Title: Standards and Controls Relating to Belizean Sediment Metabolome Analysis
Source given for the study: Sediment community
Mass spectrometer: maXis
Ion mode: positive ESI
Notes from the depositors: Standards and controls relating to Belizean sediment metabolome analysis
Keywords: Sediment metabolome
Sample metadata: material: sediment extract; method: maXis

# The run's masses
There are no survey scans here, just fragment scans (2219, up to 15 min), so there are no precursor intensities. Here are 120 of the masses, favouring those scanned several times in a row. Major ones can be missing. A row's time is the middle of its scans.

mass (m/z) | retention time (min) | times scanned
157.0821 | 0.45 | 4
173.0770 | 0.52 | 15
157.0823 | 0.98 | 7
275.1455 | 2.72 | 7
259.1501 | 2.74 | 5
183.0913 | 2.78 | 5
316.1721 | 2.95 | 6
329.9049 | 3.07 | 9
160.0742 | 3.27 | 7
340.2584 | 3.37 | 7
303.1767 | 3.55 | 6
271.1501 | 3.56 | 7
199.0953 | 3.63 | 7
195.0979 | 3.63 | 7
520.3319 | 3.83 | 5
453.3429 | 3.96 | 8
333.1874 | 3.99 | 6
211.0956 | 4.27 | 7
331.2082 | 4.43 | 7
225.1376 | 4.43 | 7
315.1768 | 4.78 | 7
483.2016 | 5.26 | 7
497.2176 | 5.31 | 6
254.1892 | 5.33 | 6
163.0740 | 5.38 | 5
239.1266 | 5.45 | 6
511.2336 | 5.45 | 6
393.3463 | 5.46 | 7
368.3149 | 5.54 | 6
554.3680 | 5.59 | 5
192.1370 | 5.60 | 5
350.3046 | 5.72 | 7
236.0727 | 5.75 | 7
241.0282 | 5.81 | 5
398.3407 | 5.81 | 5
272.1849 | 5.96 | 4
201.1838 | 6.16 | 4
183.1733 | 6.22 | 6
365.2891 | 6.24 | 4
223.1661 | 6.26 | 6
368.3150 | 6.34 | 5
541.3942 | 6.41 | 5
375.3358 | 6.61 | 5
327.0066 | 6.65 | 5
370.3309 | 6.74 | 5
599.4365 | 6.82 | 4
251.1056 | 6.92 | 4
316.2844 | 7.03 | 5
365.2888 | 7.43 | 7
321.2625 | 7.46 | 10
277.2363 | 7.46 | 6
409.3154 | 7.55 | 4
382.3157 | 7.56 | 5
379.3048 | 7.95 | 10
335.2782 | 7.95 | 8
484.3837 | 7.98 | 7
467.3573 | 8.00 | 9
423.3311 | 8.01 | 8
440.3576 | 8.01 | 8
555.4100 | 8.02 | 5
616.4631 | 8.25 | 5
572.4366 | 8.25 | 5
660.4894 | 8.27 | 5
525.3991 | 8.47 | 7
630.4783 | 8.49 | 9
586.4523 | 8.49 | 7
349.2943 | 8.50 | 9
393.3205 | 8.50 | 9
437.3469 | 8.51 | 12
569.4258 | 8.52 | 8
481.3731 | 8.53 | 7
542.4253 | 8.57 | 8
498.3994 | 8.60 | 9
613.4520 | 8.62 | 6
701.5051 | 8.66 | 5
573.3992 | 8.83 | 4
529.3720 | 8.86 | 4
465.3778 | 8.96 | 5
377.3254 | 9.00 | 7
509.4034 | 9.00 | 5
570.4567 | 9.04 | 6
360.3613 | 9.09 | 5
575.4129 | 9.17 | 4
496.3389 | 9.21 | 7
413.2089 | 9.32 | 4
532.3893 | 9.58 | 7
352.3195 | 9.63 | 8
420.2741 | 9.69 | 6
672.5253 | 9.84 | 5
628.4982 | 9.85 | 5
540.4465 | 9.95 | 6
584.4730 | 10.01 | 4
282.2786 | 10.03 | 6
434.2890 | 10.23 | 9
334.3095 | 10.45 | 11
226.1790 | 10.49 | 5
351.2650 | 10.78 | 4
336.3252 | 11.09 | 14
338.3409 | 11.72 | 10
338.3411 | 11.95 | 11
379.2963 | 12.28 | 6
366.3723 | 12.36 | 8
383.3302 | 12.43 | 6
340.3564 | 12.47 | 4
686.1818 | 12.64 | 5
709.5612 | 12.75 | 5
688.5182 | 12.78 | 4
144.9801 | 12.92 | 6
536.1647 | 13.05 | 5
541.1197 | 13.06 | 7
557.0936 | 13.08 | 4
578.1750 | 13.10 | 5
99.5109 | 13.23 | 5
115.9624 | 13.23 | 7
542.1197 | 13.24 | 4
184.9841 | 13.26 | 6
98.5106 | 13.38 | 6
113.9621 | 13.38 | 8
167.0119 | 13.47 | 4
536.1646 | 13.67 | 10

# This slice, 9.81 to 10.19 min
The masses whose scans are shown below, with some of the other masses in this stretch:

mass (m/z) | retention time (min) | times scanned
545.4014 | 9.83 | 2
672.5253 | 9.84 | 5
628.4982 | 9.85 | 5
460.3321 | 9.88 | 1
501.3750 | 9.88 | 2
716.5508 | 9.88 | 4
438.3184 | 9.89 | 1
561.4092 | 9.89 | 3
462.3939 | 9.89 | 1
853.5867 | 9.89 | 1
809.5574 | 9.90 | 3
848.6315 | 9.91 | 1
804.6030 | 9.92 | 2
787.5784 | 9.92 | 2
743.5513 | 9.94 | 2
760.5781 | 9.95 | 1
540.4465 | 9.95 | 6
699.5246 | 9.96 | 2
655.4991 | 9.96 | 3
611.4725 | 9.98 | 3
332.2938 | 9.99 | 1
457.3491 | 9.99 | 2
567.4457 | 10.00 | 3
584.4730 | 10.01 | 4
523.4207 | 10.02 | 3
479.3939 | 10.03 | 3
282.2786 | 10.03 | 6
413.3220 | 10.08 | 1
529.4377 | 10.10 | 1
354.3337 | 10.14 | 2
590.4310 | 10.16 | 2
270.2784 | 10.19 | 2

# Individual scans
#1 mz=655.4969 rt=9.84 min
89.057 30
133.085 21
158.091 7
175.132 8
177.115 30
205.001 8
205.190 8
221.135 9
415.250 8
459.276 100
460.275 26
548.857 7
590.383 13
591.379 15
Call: Best ion formula, uncertain: C34H71O11+. Another ion of the same compound would help confirm this.
Peak formulas, by exact mass:
m/z 133.085 C6H13O3+
m/z 175.132 C9H19O3+
m/z 415.250 C18H39O10+
m/z 459.276 C20H43O11+

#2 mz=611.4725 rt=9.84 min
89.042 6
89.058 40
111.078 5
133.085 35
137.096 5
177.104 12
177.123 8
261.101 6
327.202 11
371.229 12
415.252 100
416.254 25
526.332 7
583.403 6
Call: Ion C32H67O10+, likely [M+H]+ of C32H66O10; structure open. This scan alone may not settle the call.
Peak formulas, by exact mass:
m/z 133.085 C6H13O3+
m/z 137.096 C9H13O+
m/z 415.252 C18H39O10+
Possible structures for C32H66O10 [M+H]+ (probability):
CCCCCCCCCCCCCCOCCOCCOCCOCCOCCOCCOCCOCCOCCO 0.28
CCCCCCCCCCCCOCCCCOCCOCCOCCOCCOCCOCCOCCOCCO 0.04
CCCCCCCCOCCOCCOCCOCCOCCOCCOCCOCCOCCOCCCCCC 0.04
CC(C)(C)OCCCCCCCCCCCCOCCOCCOCCOCCOCCOCCOCCOCCO 0.03
none of these 0.61

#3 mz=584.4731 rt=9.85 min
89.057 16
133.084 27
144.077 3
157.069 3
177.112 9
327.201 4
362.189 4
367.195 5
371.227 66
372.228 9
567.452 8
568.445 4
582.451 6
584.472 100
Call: [M+NH4]+ of C30H62O9; a weak lead is CCCCCCCCCCCCCCOCCOCCOCCOCCOCCOCCOCCOCCO or something close to it. This scan alone may not settle the call.
Peak formulas, by exact mass:
m/z 133.084 C6H13O3+
m/z 177.112 C8H17O4+
m/z 327.201 C14H31O8+
m/z 371.227 C16H35O9+
m/z 584.472 precursor

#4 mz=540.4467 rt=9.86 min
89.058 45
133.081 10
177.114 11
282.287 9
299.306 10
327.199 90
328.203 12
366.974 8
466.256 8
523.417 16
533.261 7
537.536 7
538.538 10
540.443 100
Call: Ion C28H62NO8+, likely [M+NH4]+ of C28H58O8; structure open.
Peak formulas, by exact mass:
m/z 327.199 C14H31O8+
m/z 523.417 C28H59O8+ loss of NH3
m/z 540.443 precursor
Possible structures for C28H58O8 [M+NH4]+ (probability):
CCCCCCCCCCCCCCOCCOCCOCCOCCOCCOCCOCCO 0.38
CCCCCCCCOCCOCCOCCOCCOCCOCCOCCOCCCCCC 0.03
none of these 0.59

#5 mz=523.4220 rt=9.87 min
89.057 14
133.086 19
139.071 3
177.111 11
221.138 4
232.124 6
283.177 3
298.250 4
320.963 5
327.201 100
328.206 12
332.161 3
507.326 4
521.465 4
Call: Appears at about the same time as scan 4, and the two masses fit one molecule, C28H58O8, as [M+NH4]+ there and [M+H]+ here. The ion is then C28H59O8+.

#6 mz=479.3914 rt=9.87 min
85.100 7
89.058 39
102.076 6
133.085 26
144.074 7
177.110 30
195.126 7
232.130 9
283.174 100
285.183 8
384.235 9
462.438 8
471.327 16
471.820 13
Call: Best ion formula, uncertain: C26H55O7+. This spectrum alone may not be enough to confirm it.
Peak formulas, by exact mass:
m/z 85.100 C6H13+
m/z 283.174 C12H27O7+
Possible structures for C26H54O7 [M+H]+ (probability):
3,6,9,12,15,18-Hexaoxadotriacontan-1-ol, CCCCCCCCCCCCCCOCCOCCOCCOCCOCCOCCO 0.15
none of these 0.85

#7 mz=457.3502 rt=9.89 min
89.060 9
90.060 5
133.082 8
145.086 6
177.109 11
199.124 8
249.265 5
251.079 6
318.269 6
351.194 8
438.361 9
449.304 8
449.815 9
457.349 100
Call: Best ion formula, uncertain: C24H50NaO6+. Another ion of the same compound would help confirm this.

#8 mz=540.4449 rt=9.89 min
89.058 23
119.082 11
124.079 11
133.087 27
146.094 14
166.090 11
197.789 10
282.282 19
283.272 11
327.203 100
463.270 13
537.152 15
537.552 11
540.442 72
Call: Best ion formula, uncertain: C28H62NO8+. This scan alone may not settle the call.

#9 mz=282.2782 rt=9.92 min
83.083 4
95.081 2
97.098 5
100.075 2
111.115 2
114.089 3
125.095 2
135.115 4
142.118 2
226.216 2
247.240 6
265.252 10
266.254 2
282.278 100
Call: The ion is C18H36NO+.

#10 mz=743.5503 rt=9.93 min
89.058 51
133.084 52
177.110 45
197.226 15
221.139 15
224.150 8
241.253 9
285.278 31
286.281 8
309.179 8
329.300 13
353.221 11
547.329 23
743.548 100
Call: Best ion formula, uncertain: C38H79O13+. Another ion of the same compound would help confirm this.

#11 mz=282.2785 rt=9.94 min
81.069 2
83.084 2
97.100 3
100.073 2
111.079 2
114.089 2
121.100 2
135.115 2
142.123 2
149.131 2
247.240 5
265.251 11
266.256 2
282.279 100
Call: A weak lead: FA 18:1 amide, C18H35NO, [M+H]+.
Peak formulas, by exact mass:
m/z 81.069 C6H9+
m/z 83.084 C6H11+
m/z 97.100 C7H13+
m/z 111.079 C7H11O+
m/z 121.100 C9H13+
m/z 149.131 C11H17+
m/z 247.240 C18H31+ loss of H2O + NH3
m/z 265.251 C18H33O+ loss of NH3
m/z 282.279 precursor

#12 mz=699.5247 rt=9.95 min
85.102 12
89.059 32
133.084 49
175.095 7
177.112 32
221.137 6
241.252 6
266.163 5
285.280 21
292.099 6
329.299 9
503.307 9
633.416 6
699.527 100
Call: By mass alone: 89.059 C4H9O2+. Commonly read as 89.059 (polyethylene glycol unit), though other structures fit.

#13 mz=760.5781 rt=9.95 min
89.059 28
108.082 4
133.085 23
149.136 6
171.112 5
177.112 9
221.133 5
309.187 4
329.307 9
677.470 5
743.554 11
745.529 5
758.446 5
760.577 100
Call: Ion C38H82NO13+, likely [M+NH4]+ of C38H78O13; structure open.

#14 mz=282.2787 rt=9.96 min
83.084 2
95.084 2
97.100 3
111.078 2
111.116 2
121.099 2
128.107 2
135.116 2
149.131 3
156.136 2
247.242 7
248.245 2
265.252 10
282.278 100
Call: The ion is C18H36NO+.

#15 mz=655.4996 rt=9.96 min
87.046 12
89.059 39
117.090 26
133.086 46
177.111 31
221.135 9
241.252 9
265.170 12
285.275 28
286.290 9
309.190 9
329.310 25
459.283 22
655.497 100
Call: By mass alone: 117.090 C6H13O2+, 89.059 C4H9O2+. Commonly read as 89.059 (polyethylene glycol unit), though other structures fit.

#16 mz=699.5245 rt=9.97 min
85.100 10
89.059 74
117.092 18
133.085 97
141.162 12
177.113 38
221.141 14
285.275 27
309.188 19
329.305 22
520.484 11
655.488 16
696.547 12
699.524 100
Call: Best ion formula, uncertain: C36H75O12+.
Peak formulas, by exact mass:
m/z 85.100 C6H13+
m/z 89.059 C4H9O2+
m/z 133.085 C6H13O3+
m/z 141.162 C10H21+
m/z 309.188 C14H29O7+
m/z 699.524 precursor
Possible structures for C36H74O12 [M+H]+ (probability):
CCCCCCCCCCCCCCOCCOCCOCCOCCOCCOCCOCCOCCOCCOCCOCCO 0.14
CCCCCCCCCCCCOCCCCOCCOCCOCCOCCOCCOCCOCCOCCOCCOCCO 0.04
none of these 0.82

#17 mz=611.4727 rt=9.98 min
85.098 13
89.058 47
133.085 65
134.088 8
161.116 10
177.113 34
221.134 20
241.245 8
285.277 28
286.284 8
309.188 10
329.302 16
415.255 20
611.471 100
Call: Best ion formula, uncertain: C32H67O10+. This scan alone may not settle the call.

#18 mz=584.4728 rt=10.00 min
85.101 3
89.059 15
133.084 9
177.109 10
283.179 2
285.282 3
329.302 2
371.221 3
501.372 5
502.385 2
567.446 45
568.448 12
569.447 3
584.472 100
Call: Best ion formula, uncertain: C30H66NO9+. This scan alone may not settle the call.

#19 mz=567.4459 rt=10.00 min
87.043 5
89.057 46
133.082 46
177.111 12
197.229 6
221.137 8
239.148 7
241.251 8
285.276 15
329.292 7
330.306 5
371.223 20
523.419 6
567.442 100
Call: Elutes with scan 3, and together they fit one molecule, C30H62O9, as [M+NH4]+ there and [M+H]+ here. That would make the ion C30H63O9+.

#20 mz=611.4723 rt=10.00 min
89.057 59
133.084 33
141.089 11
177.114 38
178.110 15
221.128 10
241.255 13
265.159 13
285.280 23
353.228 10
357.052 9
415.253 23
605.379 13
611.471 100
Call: Best ion formula, uncertain: C32H67O10+. This scan alone may not settle the call.

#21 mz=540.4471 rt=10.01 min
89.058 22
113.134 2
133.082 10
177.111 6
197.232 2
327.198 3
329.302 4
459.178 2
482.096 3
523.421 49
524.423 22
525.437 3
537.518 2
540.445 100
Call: Best ion formula, uncertain: C28H62NO8+. Another ion of the same compound would help confirm this.

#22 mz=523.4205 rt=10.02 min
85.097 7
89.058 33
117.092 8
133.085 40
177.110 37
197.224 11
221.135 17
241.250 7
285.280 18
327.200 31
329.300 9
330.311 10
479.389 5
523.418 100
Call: Elutes with scan 4, and together they fit one molecule, C28H58O8, as [M+NH4]+ there and [M+H]+ here. [M+H]+ of C28H58O8; a weak lead is CCCCCCCCCCCCCCOCCOCCOCCOCCOCCOCCOCCO or something close to it. Likely class: Organooxygen compounds.
Peak formulas, by exact mass:
m/z 241.250 C16H33O+
m/z 327.200 C14H31O8+
m/z 523.418 precursor
Possible structures for C28H58O8 [M+H]+ (probability):
CCCCCCCCCCCCCCOCCOCCOCCOCCOCCOCCOCCO 0.26
none of these 0.74

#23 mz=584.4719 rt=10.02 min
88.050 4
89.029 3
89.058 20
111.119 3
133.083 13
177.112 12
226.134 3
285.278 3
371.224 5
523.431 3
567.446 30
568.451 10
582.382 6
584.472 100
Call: Best ion formula, uncertain: C30H66NO9+.

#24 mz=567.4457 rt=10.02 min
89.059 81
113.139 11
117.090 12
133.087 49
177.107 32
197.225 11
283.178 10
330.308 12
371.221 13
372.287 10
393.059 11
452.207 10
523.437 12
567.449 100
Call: Elutes with scan 3, and together they fit one molecule, C30H62O9, as [M+NH4]+ there and [M+H]+ here. Without that clue: By mass alone: 117.090 C6H13O2+, 89.059 C4H9O2+. Commonly read as 89.059 (polyethylene glycol unit), though other structures fit.

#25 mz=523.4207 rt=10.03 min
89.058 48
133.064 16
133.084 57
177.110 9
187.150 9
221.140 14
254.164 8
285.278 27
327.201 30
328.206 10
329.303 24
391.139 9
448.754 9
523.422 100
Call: Comes out with scan 4, and the two masses fit one molecule, C28H58O8, as [M+NH4]+ there and [M+H]+ here. Going by this scan only: Not annotated.

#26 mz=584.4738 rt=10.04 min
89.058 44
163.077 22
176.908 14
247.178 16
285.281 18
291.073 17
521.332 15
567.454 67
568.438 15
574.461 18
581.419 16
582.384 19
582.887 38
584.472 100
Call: Best ion formula, uncertain: C30H66NO9+. This scan alone may not settle the call.

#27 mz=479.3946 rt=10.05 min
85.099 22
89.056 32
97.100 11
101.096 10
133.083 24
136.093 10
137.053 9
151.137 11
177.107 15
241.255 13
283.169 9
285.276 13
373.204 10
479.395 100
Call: By mass alone: 101.096 C6H13O+.

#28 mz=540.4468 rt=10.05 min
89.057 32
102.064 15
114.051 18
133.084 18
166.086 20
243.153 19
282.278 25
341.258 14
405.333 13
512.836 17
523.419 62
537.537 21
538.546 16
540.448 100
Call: Elutes with scan 22, and together they fit one molecule, C28H58O8, as [M+H]+ there and [M+NH4]+ here. Going by this scan only: Neutral losses: NH3 to 523.419. By mass alone: 166.086 C9H12NO2+.

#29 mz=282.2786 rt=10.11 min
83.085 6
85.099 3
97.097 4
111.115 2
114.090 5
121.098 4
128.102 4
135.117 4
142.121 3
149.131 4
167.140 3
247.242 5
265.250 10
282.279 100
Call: The ion is C18H36NO+. This scan alone may not settle the call.

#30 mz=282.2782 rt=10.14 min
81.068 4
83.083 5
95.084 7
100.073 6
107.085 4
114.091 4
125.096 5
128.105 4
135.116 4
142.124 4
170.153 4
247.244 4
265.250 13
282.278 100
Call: Ion C18H36NO+, likely [M+H]+ of C18H35NO; structure open.

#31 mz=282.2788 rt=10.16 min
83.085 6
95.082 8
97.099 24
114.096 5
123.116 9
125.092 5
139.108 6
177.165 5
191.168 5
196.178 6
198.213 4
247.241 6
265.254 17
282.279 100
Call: Neutral losses: H2O + NH3 to 247.241. By mass alone: 123.116 C9H15+, 83.085 C6H11+.

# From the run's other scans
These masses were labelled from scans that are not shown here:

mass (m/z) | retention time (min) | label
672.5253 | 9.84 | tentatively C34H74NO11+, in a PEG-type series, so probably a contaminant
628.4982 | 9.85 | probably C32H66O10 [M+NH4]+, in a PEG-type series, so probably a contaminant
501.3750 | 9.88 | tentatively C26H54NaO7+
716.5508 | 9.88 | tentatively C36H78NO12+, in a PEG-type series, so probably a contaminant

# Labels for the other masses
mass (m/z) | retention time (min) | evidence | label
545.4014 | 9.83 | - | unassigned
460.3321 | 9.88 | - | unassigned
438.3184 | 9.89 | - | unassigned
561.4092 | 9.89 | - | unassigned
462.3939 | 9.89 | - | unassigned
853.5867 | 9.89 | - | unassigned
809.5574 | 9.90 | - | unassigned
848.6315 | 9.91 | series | probably a PEG-type polymer or detergent, in a series 44.026 Da apart in neutral mass
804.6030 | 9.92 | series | probably a PEG-type polymer or detergent, in a series 44.026 Da apart in neutral mass
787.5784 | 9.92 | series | probably a PEG-type polymer or detergent, in a series 44.026 Da apart in neutral mass
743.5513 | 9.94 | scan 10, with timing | probably [M+H]+ of the molecule that gives 760.5781 (C38H78O13), in a PEG-type series, so probably a contaminant
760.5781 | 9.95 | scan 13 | probably C38H78O13 [M+NH4]+, in a PEG-type series, so probably a contaminant
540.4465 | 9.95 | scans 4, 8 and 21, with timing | probably [M+NH4]+ of the molecule that gives 523.4207 (tentatively CCCCCCCCCCCCCCOCCOCCOCCOCCOCCOCCOCCO or an isomer), usually a lab contaminant
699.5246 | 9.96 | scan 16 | tentatively C36H75O12+, in a PEG-type series, so probably a contaminant
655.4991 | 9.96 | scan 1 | tentatively C34H71O11+, in a PEG-type series, so probably a contaminant
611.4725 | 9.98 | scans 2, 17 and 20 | probably C32H66O10 [M+H]+, in a PEG-type series, so probably a contaminant
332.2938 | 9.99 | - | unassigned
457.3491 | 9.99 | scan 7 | tentatively C24H50NaO6+
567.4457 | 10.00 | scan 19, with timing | probably [M+H]+ of the molecule that gives 584.4730 (tentatively CCCCCCCCCCCCCCOCCOCCOCCOCCOCCOCCOCCOCCO or an isomer), usually a lab contaminant
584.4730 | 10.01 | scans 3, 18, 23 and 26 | tentatively CCCCCCCCCCCCCCOCCOCCOCCOCCOCCOCCOCCOCCO or an isomer, C30H62O9 [M+NH4]+, usually a lab contaminant
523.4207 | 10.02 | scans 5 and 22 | tentatively CCCCCCCCCCCCCCOCCOCCOCCOCCOCCOCCOCCO or an isomer, C28H58O8 [M+H]+, usually a lab contaminant
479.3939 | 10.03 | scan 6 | tentatively C26H55O7+, in a PEG-type series, so probably a contaminant
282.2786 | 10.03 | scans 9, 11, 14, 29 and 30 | tentatively FA 18:1 amide, C18H35NO [M+H]+, usually a lab contaminant
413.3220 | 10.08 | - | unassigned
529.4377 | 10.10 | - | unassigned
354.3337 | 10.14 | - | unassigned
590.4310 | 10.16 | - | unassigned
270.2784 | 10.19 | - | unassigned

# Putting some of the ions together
- At 9.95 min, 2 masses probably come from one molecule, C38H78O13, in a PEG-type series, so probably a contaminant: 760.5781 [M+NH4]+ and 743.5513 [M+H]+.
- At 10.01 min, 2 masses probably come from one molecule, tentatively CCCCCCCCCCCCCCOCCOCCOCCOCCOCCOCCOCCOCCO or an isomer (C30H62O9), usually a lab contaminant: 584.4730 [M+NH4]+ and 567.4457 [M+H]+.
- At 10.02 min, 2 masses probably come from one molecule, tentatively CCCCCCCCCCCCCCOCCOCCOCCOCCOCCOCCOCCO or an isomer (C28H58O8), usually a lab contaminant: 523.4207 [M+H]+ and 540.4465 [M+NH4]+.